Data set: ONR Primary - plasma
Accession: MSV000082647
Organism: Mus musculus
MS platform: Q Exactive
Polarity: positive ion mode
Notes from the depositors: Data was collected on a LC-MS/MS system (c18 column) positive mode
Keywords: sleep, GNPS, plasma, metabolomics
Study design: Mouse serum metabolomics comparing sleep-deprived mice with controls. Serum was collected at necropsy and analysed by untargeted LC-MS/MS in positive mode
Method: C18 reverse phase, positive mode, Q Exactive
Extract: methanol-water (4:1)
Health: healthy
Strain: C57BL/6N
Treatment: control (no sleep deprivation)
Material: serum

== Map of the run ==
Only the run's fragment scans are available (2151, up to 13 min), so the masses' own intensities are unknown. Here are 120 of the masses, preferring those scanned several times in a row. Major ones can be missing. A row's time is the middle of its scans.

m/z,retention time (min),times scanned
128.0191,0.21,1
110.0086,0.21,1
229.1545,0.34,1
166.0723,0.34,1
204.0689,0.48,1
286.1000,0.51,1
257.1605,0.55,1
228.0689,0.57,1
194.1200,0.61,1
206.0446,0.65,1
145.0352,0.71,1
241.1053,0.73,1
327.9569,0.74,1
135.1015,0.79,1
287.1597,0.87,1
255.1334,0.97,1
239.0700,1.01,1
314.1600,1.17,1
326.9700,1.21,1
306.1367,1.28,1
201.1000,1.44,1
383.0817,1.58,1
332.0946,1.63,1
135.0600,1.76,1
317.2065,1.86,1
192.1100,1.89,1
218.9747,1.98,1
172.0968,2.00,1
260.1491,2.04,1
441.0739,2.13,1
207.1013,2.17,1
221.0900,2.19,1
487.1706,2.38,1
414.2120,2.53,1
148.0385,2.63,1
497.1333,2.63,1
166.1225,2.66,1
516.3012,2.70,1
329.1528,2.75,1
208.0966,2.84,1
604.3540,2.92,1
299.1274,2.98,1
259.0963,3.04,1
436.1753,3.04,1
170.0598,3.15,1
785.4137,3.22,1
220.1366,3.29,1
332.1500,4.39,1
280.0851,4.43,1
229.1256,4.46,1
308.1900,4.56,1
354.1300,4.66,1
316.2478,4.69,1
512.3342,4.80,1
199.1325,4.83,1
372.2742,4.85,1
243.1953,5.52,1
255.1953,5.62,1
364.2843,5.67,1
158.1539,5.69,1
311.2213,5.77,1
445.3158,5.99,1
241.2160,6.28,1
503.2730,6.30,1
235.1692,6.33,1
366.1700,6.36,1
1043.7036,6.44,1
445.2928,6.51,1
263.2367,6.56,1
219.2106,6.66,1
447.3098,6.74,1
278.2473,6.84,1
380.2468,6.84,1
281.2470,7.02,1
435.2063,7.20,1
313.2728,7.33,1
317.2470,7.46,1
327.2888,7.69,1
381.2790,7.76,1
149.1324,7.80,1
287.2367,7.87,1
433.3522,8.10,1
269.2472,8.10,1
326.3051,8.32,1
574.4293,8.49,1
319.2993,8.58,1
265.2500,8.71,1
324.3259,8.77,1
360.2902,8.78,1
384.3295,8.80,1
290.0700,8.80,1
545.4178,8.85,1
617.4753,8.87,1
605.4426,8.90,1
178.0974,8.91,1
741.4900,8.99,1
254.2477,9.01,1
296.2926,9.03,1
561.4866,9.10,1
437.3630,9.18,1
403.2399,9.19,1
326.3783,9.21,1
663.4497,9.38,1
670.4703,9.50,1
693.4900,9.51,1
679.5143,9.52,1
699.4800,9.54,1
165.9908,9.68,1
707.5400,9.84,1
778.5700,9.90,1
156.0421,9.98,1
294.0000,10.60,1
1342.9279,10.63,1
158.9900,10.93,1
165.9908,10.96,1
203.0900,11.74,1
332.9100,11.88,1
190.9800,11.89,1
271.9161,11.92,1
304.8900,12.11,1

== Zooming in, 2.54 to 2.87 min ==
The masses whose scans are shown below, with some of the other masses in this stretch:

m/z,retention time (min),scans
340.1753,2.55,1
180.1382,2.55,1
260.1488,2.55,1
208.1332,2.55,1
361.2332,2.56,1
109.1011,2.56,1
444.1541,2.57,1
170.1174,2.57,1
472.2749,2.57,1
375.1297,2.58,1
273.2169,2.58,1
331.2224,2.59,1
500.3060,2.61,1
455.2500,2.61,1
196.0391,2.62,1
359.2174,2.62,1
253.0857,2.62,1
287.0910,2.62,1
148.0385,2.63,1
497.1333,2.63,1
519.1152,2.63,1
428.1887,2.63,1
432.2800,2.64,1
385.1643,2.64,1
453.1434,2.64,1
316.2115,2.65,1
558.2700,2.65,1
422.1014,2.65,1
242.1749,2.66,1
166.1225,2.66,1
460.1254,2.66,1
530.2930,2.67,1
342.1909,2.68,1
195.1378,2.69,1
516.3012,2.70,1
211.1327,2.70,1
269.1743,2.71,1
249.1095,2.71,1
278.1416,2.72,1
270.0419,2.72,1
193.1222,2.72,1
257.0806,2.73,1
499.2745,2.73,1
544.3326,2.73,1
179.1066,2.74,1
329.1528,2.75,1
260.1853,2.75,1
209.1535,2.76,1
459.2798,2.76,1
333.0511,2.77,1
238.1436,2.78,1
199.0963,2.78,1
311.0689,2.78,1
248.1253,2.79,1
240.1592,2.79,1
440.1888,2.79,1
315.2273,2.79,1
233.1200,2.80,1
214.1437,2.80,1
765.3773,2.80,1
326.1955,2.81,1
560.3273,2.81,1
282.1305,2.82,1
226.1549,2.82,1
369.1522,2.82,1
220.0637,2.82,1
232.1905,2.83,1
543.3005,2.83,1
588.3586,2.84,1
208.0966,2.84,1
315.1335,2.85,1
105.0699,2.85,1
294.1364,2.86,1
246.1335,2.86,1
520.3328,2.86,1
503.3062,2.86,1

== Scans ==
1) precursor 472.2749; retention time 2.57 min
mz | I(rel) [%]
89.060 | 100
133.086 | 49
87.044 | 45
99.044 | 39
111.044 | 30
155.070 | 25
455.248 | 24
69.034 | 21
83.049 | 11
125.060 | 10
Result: Likely formula C20H38O11 ([M+NH4]+, ion C20H42NO11+). (p = 0.97).
Peaks: 69.034 C4H5O+; 83.049 C5H7O+; 87.044 C4H7O2+; 89.060 C4H9O2+; 99.044 C5H7O2+; 111.044 C6H7O2+; 125.060 C7H9O2+; 133.086 C6H13O3+; 155.070 C8H11O3+; 455.248 C20H39O11+ (NH3 lost)
Candidates for C20H38O11 [M+NH4]+, with the chance of each: OCCOCCOCCOCCOC1COC2C(OCCOCCOCCO)COC12 (in silico) (12%); OCCOCCOCCOCCOC=COC=COCCOCCOCCOCCO (in silico) (3%); not listed (85%)

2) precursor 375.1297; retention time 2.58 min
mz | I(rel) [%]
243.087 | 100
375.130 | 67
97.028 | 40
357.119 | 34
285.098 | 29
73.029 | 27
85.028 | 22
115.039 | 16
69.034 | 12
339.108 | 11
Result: Likely formula C17H18N4O6 ([M+H]+, ion C17H19N4O6+). (p = 0.99). Class: Pteridines and derivatives.
Peaks: 69.034 C4H5O+; 73.029 C3H5O2+; 85.028 C4H5O2+; 97.028 C5H5O2+; 115.039 C5H7O3+; 243.087 C12H11N4O2+ (C5H8O4 lost); 285.098 C14H13N4O3+ (C3H6O3 lost); 339.108 C17H15N4O4+ (2 H2O lost); 357.119 C17H17N4O5+ (H2O lost); 375.130 C17H19N4O6+ precursor

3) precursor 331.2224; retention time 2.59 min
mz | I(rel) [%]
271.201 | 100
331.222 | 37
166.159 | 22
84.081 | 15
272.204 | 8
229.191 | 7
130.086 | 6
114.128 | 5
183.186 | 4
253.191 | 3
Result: Level 4: C16H30N2O5 | [M+H]+.
Peaks: 84.081 C5H10N+; 114.128 C7H16N+; 130.086 C6H12NO2+; 166.159 C11H20N+ (C5H11NO5 lost); 183.186 C11H23N2+ (C5H8O5 lost); 229.191 C12H25N2O2+ (C4H6O3 lost); 271.201 C14H27N2O3+ (C2H4O2 lost); 331.222 C16H31N2O5+ precursor

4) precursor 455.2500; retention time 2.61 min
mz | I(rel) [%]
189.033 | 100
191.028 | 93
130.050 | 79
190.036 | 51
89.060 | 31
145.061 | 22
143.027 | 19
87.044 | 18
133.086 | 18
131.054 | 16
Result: Comes out with scan 1, and together they fit one molecule, C20H38O11, as [M+NH4]+ there and [M+H]+ here. The ion is then C20H39O11+.

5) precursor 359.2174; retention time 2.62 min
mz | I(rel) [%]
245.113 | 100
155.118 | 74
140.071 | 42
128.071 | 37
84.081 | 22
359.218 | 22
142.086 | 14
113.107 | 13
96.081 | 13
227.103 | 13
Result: Likely formula C17H30N2O6 ([M+H]+, ion C17H31N2O6+). (p = 0.96).
Peaks: 84.081 C5H10N+; 96.081 C6H10N+; 113.107 C6H13N2+; 128.071 C6H10NO2+; 140.071 C7H10NO2+; 142.086 C7H12NO2+; 155.118 C8H15N2O+; 227.103 C10H15N2O4+ (C7H16O2 lost); 245.113 C10H17N2O5+ (C7H14O lost); 359.218 C17H31N2O6+ precursor

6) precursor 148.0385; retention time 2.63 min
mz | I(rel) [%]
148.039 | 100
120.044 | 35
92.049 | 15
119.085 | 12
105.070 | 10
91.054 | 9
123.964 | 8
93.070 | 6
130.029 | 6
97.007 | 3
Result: Tentative composition C8H6NO2+. This spectrum alone may not be enough to confirm it. (p = 0.71).
Peaks: 92.049 C6H6N+ (C2O2 lost); 120.044 C7H6NO+ (CO lost); 148.039 C8H6NO2+ precursor
Candidates for C8H5NO2 [M+H]+, with the chance of each: Isatin, O=C1C(O)=Nc2ccccc21 (14%); Phthalimide, O=C1N=C(O)c2ccccc21 (3%); not listed (83%)

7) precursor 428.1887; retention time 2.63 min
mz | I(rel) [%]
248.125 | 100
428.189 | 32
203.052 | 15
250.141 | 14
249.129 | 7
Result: Likely formula C18H31NO9 ([M+Na]+, ion C18H31NNaO9+). (p = 0.91).
Peaks: 203.052 C6H12NaO6+; 248.125 C12H19NNaO3+ (C6H12O6 lost); 250.141 C12H21NNaO3+ (C6H10O6 lost); 428.189 C18H31NNaO9+ precursor

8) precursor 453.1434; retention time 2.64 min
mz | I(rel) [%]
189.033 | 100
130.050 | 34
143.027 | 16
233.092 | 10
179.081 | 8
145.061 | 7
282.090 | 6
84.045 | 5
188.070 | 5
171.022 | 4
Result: Likely formula C19H24N4O7S ([M+H]+, ion C19H25N4O7S+). (p = 0.73).
Peaks: 84.045 C4H6NO+; 130.050 C5H8NO3+; 143.027 C5H7N2OS+; 145.061 C5H9N2O3+; 179.081 C9H11N2O2+; 188.070 C11H10NO2+; 233.092 C12H13N2O3+; 282.090 C12H16N3O3S+ (C7H9NO4 lost)
Candidates for C19H24N4O7S [M+H]+, with the chance of each: CC(=O)NC(CCC(=O)NC(CSC=Nc1ccccc1)C(=O)NCC(=O)O)C(=O)O (in silico) (18%); not listed (82%)

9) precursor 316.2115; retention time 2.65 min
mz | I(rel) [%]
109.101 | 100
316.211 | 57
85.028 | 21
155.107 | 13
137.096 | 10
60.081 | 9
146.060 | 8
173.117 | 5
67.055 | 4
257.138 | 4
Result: The ion is C16H30NO5+. (p = 1.00). Class: Fatty Acyls.
Peaks: 60.081 C3H10N+; 67.055 C5H7+; 85.028 C4H5O2+; 109.101 C8H13+; 137.096 C9H13O+ (C7H17NO4 lost); 146.060 C9H8NO+; 155.107 C9H15O2+ (C7H15NO3 lost); 173.117 C9H17O3+ (C7H13NO2 lost); 316.211 C16H30NO5+ precursor

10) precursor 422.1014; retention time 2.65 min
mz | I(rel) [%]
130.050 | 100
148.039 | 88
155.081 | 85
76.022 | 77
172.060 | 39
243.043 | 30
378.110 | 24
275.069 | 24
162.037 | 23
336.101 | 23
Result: Ranked ion formulas (unconfirmed): C18H20N3O7S+, score 0.84. If right, neutral C18H19N3O7S, [M+H]+. If C18H20N3O7S+: assigned ions: 336.101 C15H18N3O4S+, 172.060 C7H10NO4+, 162.037 C9H8NS+, 155.081 C7H11N2O2+, 148.039 C8H6NO2+, 130.050 C5H8NO3+, 76.022 C2H6NS+. Precursor loses C3H2O3 to 336.101.

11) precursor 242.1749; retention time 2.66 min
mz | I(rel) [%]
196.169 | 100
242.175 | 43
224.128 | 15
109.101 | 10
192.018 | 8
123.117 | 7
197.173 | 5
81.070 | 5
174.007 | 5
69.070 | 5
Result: Likely formula C13H23NO3 ([M+H]+, ion C13H24NO3+). (p = 0.96).
Peaks: 69.070 C5H9+ (C8H15NO3 lost); 81.070 C6H9+ (C7H15NO3 lost); 109.101 C8H13+ (C5H11NO3 lost); 123.117 C9H15+ (C4H9NO3 lost); 196.169 C12H22NO+ (CH2O2 lost); 242.175 C13H24NO3+ precursor

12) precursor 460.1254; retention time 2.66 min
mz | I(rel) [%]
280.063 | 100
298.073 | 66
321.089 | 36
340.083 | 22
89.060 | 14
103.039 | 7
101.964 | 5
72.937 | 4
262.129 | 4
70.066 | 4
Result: Ranked ion formulas (unconfirmed): C17H29NNaO8P2+, score 0.13. Precursor loses C6H10O5 to 298.073, C6H12O6 to 280.063. Low-mass fragments fit 103.039 C4H7O3+, 89.060 C4H9O2+.

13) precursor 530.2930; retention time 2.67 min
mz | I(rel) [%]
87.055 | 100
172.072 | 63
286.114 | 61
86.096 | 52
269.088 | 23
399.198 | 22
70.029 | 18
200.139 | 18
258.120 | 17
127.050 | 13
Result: Likely formula C22H39N7O8 ([M+H]+, ion C22H40N7O8+). (p = 1.00). Class: Polypeptides.
Peaks: 70.029 C3H4NO+; 86.096 C5H12N+; 87.055 C3H7N2O+; 127.050 C5H7N2O2+; 172.072 C6H10N3O3+; 200.139 C9H18N3O2+; 258.120 C9H16N5O4+; 269.088 C10H13N4O5+; 286.114 C10H16N5O5+; 399.198 C16H27N6O6+ (C6H13NO2 lost)

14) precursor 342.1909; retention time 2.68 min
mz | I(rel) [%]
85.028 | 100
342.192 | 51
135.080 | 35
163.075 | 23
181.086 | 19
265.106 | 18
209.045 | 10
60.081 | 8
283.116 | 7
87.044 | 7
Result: CAR 10:3;O2, C17H27NO6, [M+H]+; acylcarnitine by its class-specific fragments.
Peaks: 60.081 C3H10N+; 85.028 C4H5O2+; 87.044 C4H7O2+; 135.080 C9H11O+; 163.075 C10H11O2+ (C7H17NO4 lost); 181.086 C10H13O3+ (C7H15NO3 lost); 265.106 C14H17O5+; 342.192 C17H28NO6+ precursor

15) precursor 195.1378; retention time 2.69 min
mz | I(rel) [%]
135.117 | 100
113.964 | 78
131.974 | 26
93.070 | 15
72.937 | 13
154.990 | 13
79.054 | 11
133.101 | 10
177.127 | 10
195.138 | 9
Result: Likely formula C12H18O2 ([M+H]+, ion C12H19O2+). Some main peaks are unassigned, so the spectrum may be mixed.

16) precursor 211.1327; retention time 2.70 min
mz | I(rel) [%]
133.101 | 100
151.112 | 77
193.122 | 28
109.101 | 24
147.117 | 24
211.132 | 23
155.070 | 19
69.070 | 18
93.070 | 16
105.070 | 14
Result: Level 2: Jasmonic acid | C12H18O3 | [M+H]+ | CCC=CCC1C(=O)CCC1CC(=O)O Stereochemistry is not determined. (Lipids and lipid-like molecules > Fatty Acyls).
Peaks: 69.070 C5H9+ (*CC=CCC); 93.070 C7H9+ (C5H10O3 lost); 105.070 C8H9+ (C4H10O3 lost); 109.101 C8H13+ (C4H6O3 lost); 133.101 C10H13+ (C2H6O3 lost); 147.117 C11H15+ (CH2O2 + H2O lost); 151.112 C10H15O+ (*C1CCC(=O)C1CC=CCC); 155.070 C8H11O3+ (*CC1C(=O)CCC1CC(=O)O); 193.122 C12H17O2+ (H2O lost); 211.132 C12H19O3+ precursor

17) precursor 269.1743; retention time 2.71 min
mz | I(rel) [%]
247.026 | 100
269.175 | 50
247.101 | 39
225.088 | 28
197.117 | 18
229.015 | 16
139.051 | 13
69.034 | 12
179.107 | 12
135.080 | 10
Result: Low-mass fragments fit 135.080 C9H11O+, 69.034 C4H5O+.

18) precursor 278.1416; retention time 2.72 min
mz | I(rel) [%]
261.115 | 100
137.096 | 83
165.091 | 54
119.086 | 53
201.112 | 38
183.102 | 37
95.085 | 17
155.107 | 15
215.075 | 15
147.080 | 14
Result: Likely formula C12H20O4S ([M+NH4]+, ion C12H24NO4S+). (p = 0.96).
Peaks: 95.085 C7H11+ (C5H13NO4S lost); 119.086 C9H11+; 137.096 C9H13O+; 147.080 C10H11O+; 155.107 C9H15O2+ (C3H9NO2S lost); 165.091 C10H13O2+; 183.102 C10H15O3+; 201.112 C10H17O4+ (C2H7NS lost); 261.115 C12H21O4S+ (NH3 lost)

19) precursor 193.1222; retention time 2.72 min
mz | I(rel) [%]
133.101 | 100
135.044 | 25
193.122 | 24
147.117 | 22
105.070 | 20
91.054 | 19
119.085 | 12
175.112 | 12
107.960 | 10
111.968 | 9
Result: Elutes with scan 16, and the two masses fit one molecule, C12H18O3, as [M+H]+ there and [M+H-H2O]+ here. So this ion is probably C12H17O2+.
Peaks: 91.054 C7H7+ (C5H10O2 lost); 105.070 C8H9+ (C4H8O2 lost); 119.085 C9H11+ (C3H6O2 lost); 133.101 C10H13+ (C2H4O2 lost); 135.044 C8H7O2+ (C4H10 lost); 147.117 C11H15+ (CH2O2 lost); 175.112 C12H15O+ (H2O lost); 193.122 C12H17O2+ precursor

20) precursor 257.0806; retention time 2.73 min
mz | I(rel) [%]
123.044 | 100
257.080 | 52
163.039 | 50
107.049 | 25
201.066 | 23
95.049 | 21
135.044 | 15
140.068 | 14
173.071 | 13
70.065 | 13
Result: Low-mass fragments fit 123.044 C7H7O2+, 107.049 C7H7O+, 95.049 C6H7O+, 70.065 C4H8N+.

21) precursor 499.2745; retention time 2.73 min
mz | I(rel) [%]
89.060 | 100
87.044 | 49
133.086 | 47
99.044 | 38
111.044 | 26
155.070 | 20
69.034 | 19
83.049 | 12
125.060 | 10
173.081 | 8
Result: Likely formula C22H42O12 ([M+H]+, ion C22H43O12+). (p = 0.94).
Peaks: 69.034 C4H5O+; 83.049 C5H7O+; 87.044 C4H7O2+; 89.060 C4H9O2+; 99.044 C5H7O2+; 111.044 C6H7O2+; 125.060 C7H9O2+; 133.086 C6H13O3+; 155.070 C8H11O3+; 173.081 C8H13O4+
Candidates for C22H42O12 [M+H]+, with the chance of each: OCCOCCOCCOCCOC1COC2C(OCCOCCOCCOCCO)COC12 (43%); O=C(CCCCC(=O)OCCOCCOCCOCCO)OCCOCCOCCOCCO (11%); not listed (46%)

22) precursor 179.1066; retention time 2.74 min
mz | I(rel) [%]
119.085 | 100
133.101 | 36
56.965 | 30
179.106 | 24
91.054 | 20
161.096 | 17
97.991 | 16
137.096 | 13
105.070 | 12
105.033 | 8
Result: The ion is C11H15O2+. Possibly formed in the source. (p = 1.00).
Peaks: 91.054 C7H7+ (C4H8O2 lost); 105.033 C7H5O+ (C4H10O lost); 105.070 C8H9+ (C3H6O2 lost); 119.085 C9H11+ (C2H4O2 lost); 133.101 C10H13+ (CH2O2 lost); 137.096 C9H13O+ (C2H2O lost); 161.096 C11H13O+ (H2O lost); 179.106 C11H15O2+ precursor

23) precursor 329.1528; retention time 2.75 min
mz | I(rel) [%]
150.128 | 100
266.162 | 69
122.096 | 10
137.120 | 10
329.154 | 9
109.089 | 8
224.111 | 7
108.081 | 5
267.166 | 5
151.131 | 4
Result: Ranked ion formulas (unconfirmed): C15H25N2O4S+, score 0.47. Low-mass fragments fit 150.128 C10H16N+, 122.096 C8H12N+, 108.081 C7H10N+.

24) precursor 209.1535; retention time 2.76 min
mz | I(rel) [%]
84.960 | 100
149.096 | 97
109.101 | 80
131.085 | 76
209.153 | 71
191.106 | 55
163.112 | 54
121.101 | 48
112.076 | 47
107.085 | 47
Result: Precursor loses C2H6O to 163.112. Low-mass fragments fit 163.112 C11H15O+, 149.096 C10H13O+, 121.101 C9H13+, 109.101 C8H13+, 107.085 C8H11+.

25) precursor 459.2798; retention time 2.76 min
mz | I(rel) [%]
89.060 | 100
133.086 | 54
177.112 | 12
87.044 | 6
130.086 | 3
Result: [M+H]+ of C20H42O11: decaethylene glycol, OCCOCCOCCOCCOCCOCCOCCOCCOCCOCCO. (p = 0.92).
Peaks: 87.044 C4H7O2+; 89.060 C4H9O2+ (*CCOCCO); 133.086 C6H13O3+ (*CCOCCOCCO); 177.112 C8H17O4+ (*CCOCCOCCOCCO)
Candidates for C20H42O11 [M+H]+, with the chance of each: decaethylene glycol, OCCOCCOCCOCCOCCOCCOCCOCCOCCOCCO (92%); not listed (8%)

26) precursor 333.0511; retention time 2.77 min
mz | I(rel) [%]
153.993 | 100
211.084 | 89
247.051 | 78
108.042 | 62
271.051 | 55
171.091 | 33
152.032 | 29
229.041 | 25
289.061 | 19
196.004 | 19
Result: Likely formula C13H14N2O5S ([M+Na]+, ion C13H14N2NaO5S+). (p = 0.94).
Peaks: 108.042 C4H7NNaO+; 152.032 C5H7NNaO3+ (C8H7NO2S lost); 153.993 C4H5NNaO2S+ (C9H9NO3 lost); 171.091 C11H11N2+ (C2H3NaO5S lost); 211.084 C11H12N2NaO+ (C2H2O4S lost); 229.041 C10H10N2NaOS+ (C3H4O4 lost); 247.051 C10H12N2NaO2S+ (C3H2O3 lost); 271.051 C12H12N2NaO2S+ (CH2O3 lost); 289.061 C12H14N2NaO3S+ (CO2 lost)

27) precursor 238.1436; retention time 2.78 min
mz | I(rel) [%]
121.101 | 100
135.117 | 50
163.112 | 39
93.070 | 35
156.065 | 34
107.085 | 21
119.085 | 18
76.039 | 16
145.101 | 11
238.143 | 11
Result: The ion is C13H20NO3+. (p = 0.99). Class: Carboxylic acids and derivatives.
Peaks: 76.039 C2H6NO2+ (C11H14O lost); 93.070 C7H9+ (C6H11NO3 lost); 107.085 C8H11+ (C5H9NO3 lost); 119.085 C9H11+ (C4H9NO3 lost); 121.101 C9H13+ (C4H7NO3 lost); 135.117 C10H15+ (C3H5NO3 lost); 145.101 C11H13+ (C2H7NO3 lost); 156.065 C7H10NO3+ (C6H10 lost); 163.112 C11H15O+ (C2H5NO2 lost); 238.143 C13H20NO3+ precursor

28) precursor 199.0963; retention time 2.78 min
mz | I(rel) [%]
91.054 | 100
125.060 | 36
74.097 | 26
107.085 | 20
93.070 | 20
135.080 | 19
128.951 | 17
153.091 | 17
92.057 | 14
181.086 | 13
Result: The ion is C10H15O4+. (p = 0.99).
Peaks: 91.054 C7H7+ (C3H8O4 lost); 93.070 C7H9+ (C3H6O4 lost); 107.085 C8H11+ (C2H4O4 lost); 125.060 C7H9O2+ (C3H6O2 lost); 135.080 C9H11O+ (CH2O2 + H2O lost); 153.091 C9H13O2+ (CH2O2 lost); 181.086 C10H13O3+ (H2O lost)

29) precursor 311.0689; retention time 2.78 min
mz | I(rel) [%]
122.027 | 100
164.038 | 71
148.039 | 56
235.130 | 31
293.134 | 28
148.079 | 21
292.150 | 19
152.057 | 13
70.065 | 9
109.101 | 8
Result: Appears at about the same time as scan 26, and the two masses fit one molecule, C13H14N2O5S, as [M+Na]+ there and [M+H]+ here. So this ion is probably C13H15N2O5S+.
Peaks: 70.065 C4H8N+; 122.027 C3H8NO2S+ (C10H7NO3 lost); 148.039 C8H6NO2+ (C5H9NO3S lost); 164.038 C5H10NO3S+ (C8H5NO2 lost)

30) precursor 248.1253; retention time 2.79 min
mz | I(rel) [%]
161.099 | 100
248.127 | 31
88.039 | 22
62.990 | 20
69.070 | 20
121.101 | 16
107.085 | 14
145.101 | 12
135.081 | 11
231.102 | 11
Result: Tentative composition C12H19NNaO3+. Another ion of the same compound would help confirm this.

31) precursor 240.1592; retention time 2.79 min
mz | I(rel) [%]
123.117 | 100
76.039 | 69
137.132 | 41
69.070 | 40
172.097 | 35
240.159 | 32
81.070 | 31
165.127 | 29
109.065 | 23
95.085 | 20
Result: Likely formula C13H21NO3 ([M+H]+, ion C13H22NO3+). (p = 0.75). Class: Carboxylic acids and derivatives.
Peaks: 69.070 C5H9+ (C8H13NO3 lost); 76.039 C2H6NO2+ (C11H16O lost); 81.070 C6H9+ (C7H13NO3 lost); 95.085 C7H11+ (C6H11NO3 lost); 109.065 C7H9O+ (C6H13NO2 lost); 123.117 C9H15+ (C4H7NO3 lost); 137.132 C10H17+ (C3H5NO3 lost); 165.127 C11H17O+ (C2H5NO2 lost); 172.097 C8H14NO3+ (C5H8 lost); 240.159 C13H22NO3+ precursor
Candidates for C13H21NO3 [M+H]+, with the chance of each: CC(C)=CCCC(C)=CCC(=O)NCC(=O)O (in silico) (10%); C=C(C)C(CC=C(C)C)CC(=O)NCC(=O)O (in silico) (4%); not listed (86%)

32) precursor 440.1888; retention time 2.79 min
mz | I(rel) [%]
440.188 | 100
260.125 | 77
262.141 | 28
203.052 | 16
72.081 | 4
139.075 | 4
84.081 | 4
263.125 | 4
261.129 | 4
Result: Ranked ion formulas (unconfirmed): C19H31NNaO9+, score 0.27. Precursor loses C6H12O6 to 260.125. Low-mass fragments fit 84.081 C5H10N+, 72.081 C4H10N+.

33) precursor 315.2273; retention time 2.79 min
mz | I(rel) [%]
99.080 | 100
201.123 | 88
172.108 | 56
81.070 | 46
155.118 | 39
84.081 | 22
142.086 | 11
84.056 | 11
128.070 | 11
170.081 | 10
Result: Tentative composition C16H31N2O4+. (p = 0.53).
Peaks: 81.070 C6H9+; 84.081 C5H10N+; 99.080 C6H11O+; 128.070 C6H10NO2+ (C10H21NO2 lost); 142.086 C7H12NO2+ (C9H19NO2 lost); 155.118 C8H15N2O+ (C8H16O3 lost); 170.081 C8H12NO3+ (C8H19NO lost); 201.123 C9H17N2O3+ (C7H14O lost)

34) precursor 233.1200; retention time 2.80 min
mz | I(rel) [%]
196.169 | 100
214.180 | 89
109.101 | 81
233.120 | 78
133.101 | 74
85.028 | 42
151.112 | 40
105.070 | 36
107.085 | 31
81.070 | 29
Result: Tentative composition C11H21O3S+. This spectrum alone may not be enough to confirm it. (p = 0.53).
Peaks: 81.070 C6H9+ (C5H12O3S lost); 85.028 C4H5O2+ (C7H16OS lost); 105.070 C8H9+; 107.085 C8H11+; 109.101 C8H13+ (C3H8O3S lost); 133.101 C10H13+; 151.112 C10H15O+; 233.120 C11H21O3S+ precursor

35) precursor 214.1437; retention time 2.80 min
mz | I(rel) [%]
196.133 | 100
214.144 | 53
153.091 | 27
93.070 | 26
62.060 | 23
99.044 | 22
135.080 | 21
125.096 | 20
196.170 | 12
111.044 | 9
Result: The ion is C11H20NO3+. (p = 0.99).
Peaks: 62.060 C2H8NO+ (C9H12O2 lost); 93.070 C7H9+ (C4H11NO3 lost); 99.044 C5H7O2+ (C6H13NO lost); 111.044 C6H7O2+ (C5H13NO lost); 125.096 C8H13O+ (C3H7NO2 lost); 135.080 C9H11O+; 153.091 C9H13O2+ (C2H7NO lost); 196.133 C11H18NO2+ (H2O lost); 214.144 C11H20NO3+ precursor

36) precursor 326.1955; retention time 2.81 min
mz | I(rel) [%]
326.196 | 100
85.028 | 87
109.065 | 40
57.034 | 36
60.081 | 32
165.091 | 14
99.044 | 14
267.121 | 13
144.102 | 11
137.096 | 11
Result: Level 3: CAR 10:3;O | C17H27NO5 | [M+H]+.
Peaks: 57.034 C3H5O+; 60.081 C3H10N+; 85.028 C4H5O2+; 99.044 C5H7O2+; 109.065 C7H9O+; 137.096 C9H13O+ (C8H15NO4 lost); 144.102 C7H14NO2+ (C10H14O3 lost); 165.091 C10H13O2+ (C7H15NO3 lost); 326.196 C17H28NO5+ precursor

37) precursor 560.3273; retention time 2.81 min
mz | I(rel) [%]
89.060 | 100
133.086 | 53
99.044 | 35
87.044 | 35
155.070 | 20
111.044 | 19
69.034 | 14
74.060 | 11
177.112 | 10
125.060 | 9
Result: Likely formula C24H46O13 ([M+NH4]+, ion C24H50NO13+). (p = 0.98).
Peaks: 69.034 C4H5O+; 87.044 C4H7O2+; 89.060 C4H9O2+; 99.044 C5H7O2+; 111.044 C6H7O2+; 125.060 C7H9O2+; 133.086 C6H13O3+; 155.070 C8H11O3+; 177.112 C8H17O4+

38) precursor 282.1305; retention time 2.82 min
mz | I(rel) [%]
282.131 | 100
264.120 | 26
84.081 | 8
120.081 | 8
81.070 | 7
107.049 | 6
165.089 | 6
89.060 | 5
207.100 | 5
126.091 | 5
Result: Tentative composition C12H21NNaO5+. Another ion of the same compound would help confirm this. (p = 0.80).
Peaks: 81.070 C6H9+; 84.081 C5H10N+ (C7H11NaO5 lost); 89.060 C4H9O2+ (C8H12NNaO3 lost); 107.049 C7H7O+; 120.081 C8H10N+; 126.091 C7H12NO+ (C5H9NaO4 lost); 165.089 C8H14NaO2+ (C4H7NO3 lost); 207.100 C10H16NaO3+ (C2H5NO2 lost); 264.120 C12H19NNaO4+ (H2O lost); 282.131 C12H21NNaO5+ precursor

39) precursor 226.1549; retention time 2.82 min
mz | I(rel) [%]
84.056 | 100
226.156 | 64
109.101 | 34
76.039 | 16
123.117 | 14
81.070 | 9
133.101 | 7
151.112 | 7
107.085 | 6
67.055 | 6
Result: Tentative composition C11H20N3O2+. (p = 0.70).
Peaks: 67.055 C5H7+ (C6H13N3O2 lost); 76.039 C2H6NO2+ (C9H14N2 lost); 81.070 C6H9+ (C5H11N3O2 lost); 84.056 C3H6N3+ (C8H14O2 lost); 107.085 C8H11+ (C3H9N3O2 lost); 109.101 C8H13+ (C3H7N3O2 lost); 123.117 C9H15+ (C2H5N3O2 lost); 133.101 C10H13+ (CH7N3O2 lost); 151.112 C10H15O+ (CH5N3O lost); 226.156 C11H20N3O2+ precursor

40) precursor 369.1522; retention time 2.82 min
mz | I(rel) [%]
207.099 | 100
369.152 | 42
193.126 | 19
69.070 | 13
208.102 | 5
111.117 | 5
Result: Likely formula C16H26O8 ([M+Na]+, ion C16H26NaO8+). (p = 0.95).
Peaks: 69.070 C5H9+; 111.117 C8H15+; 207.099 C10H16NaO3+ (C6H10O5 lost); 369.152 C16H26NaO8+ precursor

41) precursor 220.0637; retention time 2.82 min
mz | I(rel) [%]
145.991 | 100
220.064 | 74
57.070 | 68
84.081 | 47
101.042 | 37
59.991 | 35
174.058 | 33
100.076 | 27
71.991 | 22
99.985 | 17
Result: Likely formula C8H13NO4S ([M+H]+, ion C8H14NO4S+). (p = 0.98).
Peaks: 57.070 C4H9+ (C4H5NO4S lost); 59.991 CH2NS+ (C7H12O4 lost); 71.991 C2H2NS+ (C6H12O4 lost); 84.081 C5H10N+ (C3H4O4S lost); 99.985 C3H2NOS+ (C5H12O3 lost); 100.076 C5H10NO+ (C3H4O3S lost); 101.042 C5H9S+ (C3H5NO4 lost); 145.991 C4H4NO3S+ (C4H10O lost); 174.058 C7H12NO2S+ (CH2O2 lost); 220.064 C8H14NO4S+ precursor

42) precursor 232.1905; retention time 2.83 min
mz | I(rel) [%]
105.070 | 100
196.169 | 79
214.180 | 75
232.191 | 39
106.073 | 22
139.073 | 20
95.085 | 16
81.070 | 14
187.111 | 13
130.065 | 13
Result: Likely formula C12H25NO3 ([M+H]+, ion C12H26NO3+). (p = 0.75).
Peaks: 81.070 C6H9+; 95.085 C7H11+; 105.070 C8H9+; 196.169 C12H22NO+ (2 H2O lost); 214.180 C12H24NO2+ (H2O lost); 232.191 C12H26NO3+ precursor

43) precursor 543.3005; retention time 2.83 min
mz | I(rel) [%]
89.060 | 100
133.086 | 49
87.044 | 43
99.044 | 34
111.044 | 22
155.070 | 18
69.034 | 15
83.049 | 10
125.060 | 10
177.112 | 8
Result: Appears at about the same time as scan 37, and together they fit one molecule, C24H46O13, as [M+NH4]+ there and [M+H]+ here. The ion is then C24H47O13+.
Peaks: 69.034 C4H5O+; 83.049 C5H7O+; 87.044 C4H7O2+; 89.060 C4H9O2+; 99.044 C5H7O2+; 111.044 C6H7O2+; 125.060 C7H9O2+; 133.086 C6H13O3+; 155.070 C8H11O3+; 177.112 C8H17O4+

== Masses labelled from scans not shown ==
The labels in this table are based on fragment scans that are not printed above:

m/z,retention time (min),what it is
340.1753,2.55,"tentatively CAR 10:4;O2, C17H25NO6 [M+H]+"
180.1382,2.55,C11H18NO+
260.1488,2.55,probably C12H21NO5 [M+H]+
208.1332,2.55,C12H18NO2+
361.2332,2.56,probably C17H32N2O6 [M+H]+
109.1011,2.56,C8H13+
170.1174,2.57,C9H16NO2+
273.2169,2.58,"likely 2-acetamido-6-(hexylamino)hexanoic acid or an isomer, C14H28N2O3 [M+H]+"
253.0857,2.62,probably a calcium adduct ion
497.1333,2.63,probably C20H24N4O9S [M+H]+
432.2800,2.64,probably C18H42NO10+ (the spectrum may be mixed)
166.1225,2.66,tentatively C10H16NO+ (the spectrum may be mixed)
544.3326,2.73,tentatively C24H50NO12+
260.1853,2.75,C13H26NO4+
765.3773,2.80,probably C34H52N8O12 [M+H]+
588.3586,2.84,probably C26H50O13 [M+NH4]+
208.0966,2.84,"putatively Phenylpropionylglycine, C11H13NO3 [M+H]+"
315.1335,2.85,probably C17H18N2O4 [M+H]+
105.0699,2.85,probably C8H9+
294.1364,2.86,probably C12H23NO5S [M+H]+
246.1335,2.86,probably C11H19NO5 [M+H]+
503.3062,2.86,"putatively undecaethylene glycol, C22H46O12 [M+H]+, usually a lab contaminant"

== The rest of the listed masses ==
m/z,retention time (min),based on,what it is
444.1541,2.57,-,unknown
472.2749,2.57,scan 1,probably C20H38O11 [M+NH4]+
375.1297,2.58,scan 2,probably C17H18N4O6 [M+H]+
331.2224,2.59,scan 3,probably C16H30N2O5 [M+H]+
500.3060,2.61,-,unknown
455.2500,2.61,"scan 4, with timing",probably [M+H]+ of the molecule that gives 472.2749 (C20H38O11)
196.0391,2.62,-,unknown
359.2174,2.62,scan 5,probably C17H30N2O6 [M+H]+
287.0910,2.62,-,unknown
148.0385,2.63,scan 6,tentatively C8H6NO2+
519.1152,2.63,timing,probably [M+Na]+ of the molecule that gives 497.1333 (C20H24N4O9S)
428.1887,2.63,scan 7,probably C18H31NO9 [M+Na]+
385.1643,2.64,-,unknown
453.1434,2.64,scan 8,probably C19H24N4O7S [M+H]+
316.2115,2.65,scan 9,C16H30NO5+
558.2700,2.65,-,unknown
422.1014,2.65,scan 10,unknown
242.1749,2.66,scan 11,probably C13H23NO3 [M+H]+
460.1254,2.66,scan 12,unknown
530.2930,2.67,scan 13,probably C22H39N7O8 [M+H]+
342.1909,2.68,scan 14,"CAR 10:3;O2, C17H27NO6 [M+H]+"
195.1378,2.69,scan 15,probably C12H18O2 [M+H]+ (the spectrum may be mixed)
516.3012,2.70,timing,probably [M+NH4]+ of the molecule that gives 499.2745 (C22H42O12)
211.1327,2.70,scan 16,"putatively Jasmonic acid, C12H18O3 [M+H]+"
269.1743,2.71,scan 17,unknown
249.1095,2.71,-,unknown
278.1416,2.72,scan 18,probably C12H20O4S [M+NH4]+
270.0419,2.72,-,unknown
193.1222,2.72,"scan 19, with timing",probably [M+H-H2O]+ of the molecule that gives 211.1327 (putatively Jasmonic acid)
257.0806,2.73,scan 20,unknown
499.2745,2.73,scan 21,probably C22H42O12 [M+H]+
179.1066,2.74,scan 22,C11H15O2+
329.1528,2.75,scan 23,unknown
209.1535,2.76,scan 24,unknown
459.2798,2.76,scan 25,"decaethylene glycol, C20H42O11 [M+H]+, usually a lab contaminant"
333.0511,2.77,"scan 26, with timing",probably [M+Na]+ of the molecule that gives 311.0689 (C13H14N2O5S)
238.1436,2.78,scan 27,C13H20NO3+
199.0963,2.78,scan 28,C10H15O4+
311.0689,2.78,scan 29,probably C13H14N2O5S [M+H]+
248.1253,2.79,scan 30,tentatively C12H19NNaO3+
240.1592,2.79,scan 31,probably C13H21NO3 [M+H]+
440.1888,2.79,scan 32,unknown
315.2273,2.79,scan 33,tentatively C16H31N2O4+
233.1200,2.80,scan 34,tentatively C11H21O3S+
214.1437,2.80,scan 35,C11H20NO3+
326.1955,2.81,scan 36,"CAR 10:3;O, C17H27NO5 [M+H]+"
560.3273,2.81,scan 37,"probably C24H46O13 [M+NH4]+, in a PEG-type series, so probably a contaminant"
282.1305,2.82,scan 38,tentatively C12H21NNaO5+
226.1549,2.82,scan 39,tentatively C11H20N3O2+
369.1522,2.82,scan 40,probably C16H26O8 [M+Na]+
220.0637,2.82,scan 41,probably C8H13NO4S [M+H]+
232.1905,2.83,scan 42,probably C12H25NO3 [M+H]+
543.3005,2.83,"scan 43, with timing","probably [M+H]+ of the molecule that gives 560.3273 (C24H46O13), in a PEG-type series, so probably a contaminant"
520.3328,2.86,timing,"probably [M+NH4]+ of the molecule that gives 503.3062 (putatively undecaethylene glycol), usually a lab contaminant"

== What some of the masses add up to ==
- At 2.57 min, 2 masses probably come from one molecule, C20H38O11: 472.2749 [M+NH4]+ and 455.2500 [M+H]+.
- At 2.63 min, 2 masses probably come from one molecule, C20H24N4O9S: 497.1333 [M+H]+ and 519.1152 [M+Na]+.
- At 2.70 min, 2 masses probably come from one molecule, putatively Jasmonic acid (C12H18O3): 211.1327 [M+H]+ and 193.1222 [M+H-H2O]+.
- At 2.73 min, 2 masses probably come from one molecule, C22H42O12: 499.2745 [M+H]+ and 516.3012 [M+NH4]+.
- At 2.78 min, 2 masses probably come from one molecule, C13H14N2O5S: 311.0689 [M+H]+ and 333.0511 [M+Na]+.
- At 2.81 min, 2 masses probably come from one molecule, C24H46O13, in a PEG-type series, so probably a contaminant: 560.3273 [M+NH4]+ and 543.3005 [M+H]+.
- At 2.86 min, 2 masses probably come from one molecule, putatively undecaethylene glycol (C22H46O12), usually a lab contaminant: 503.3062 [M+H]+ and 520.3328 [M+NH4]+.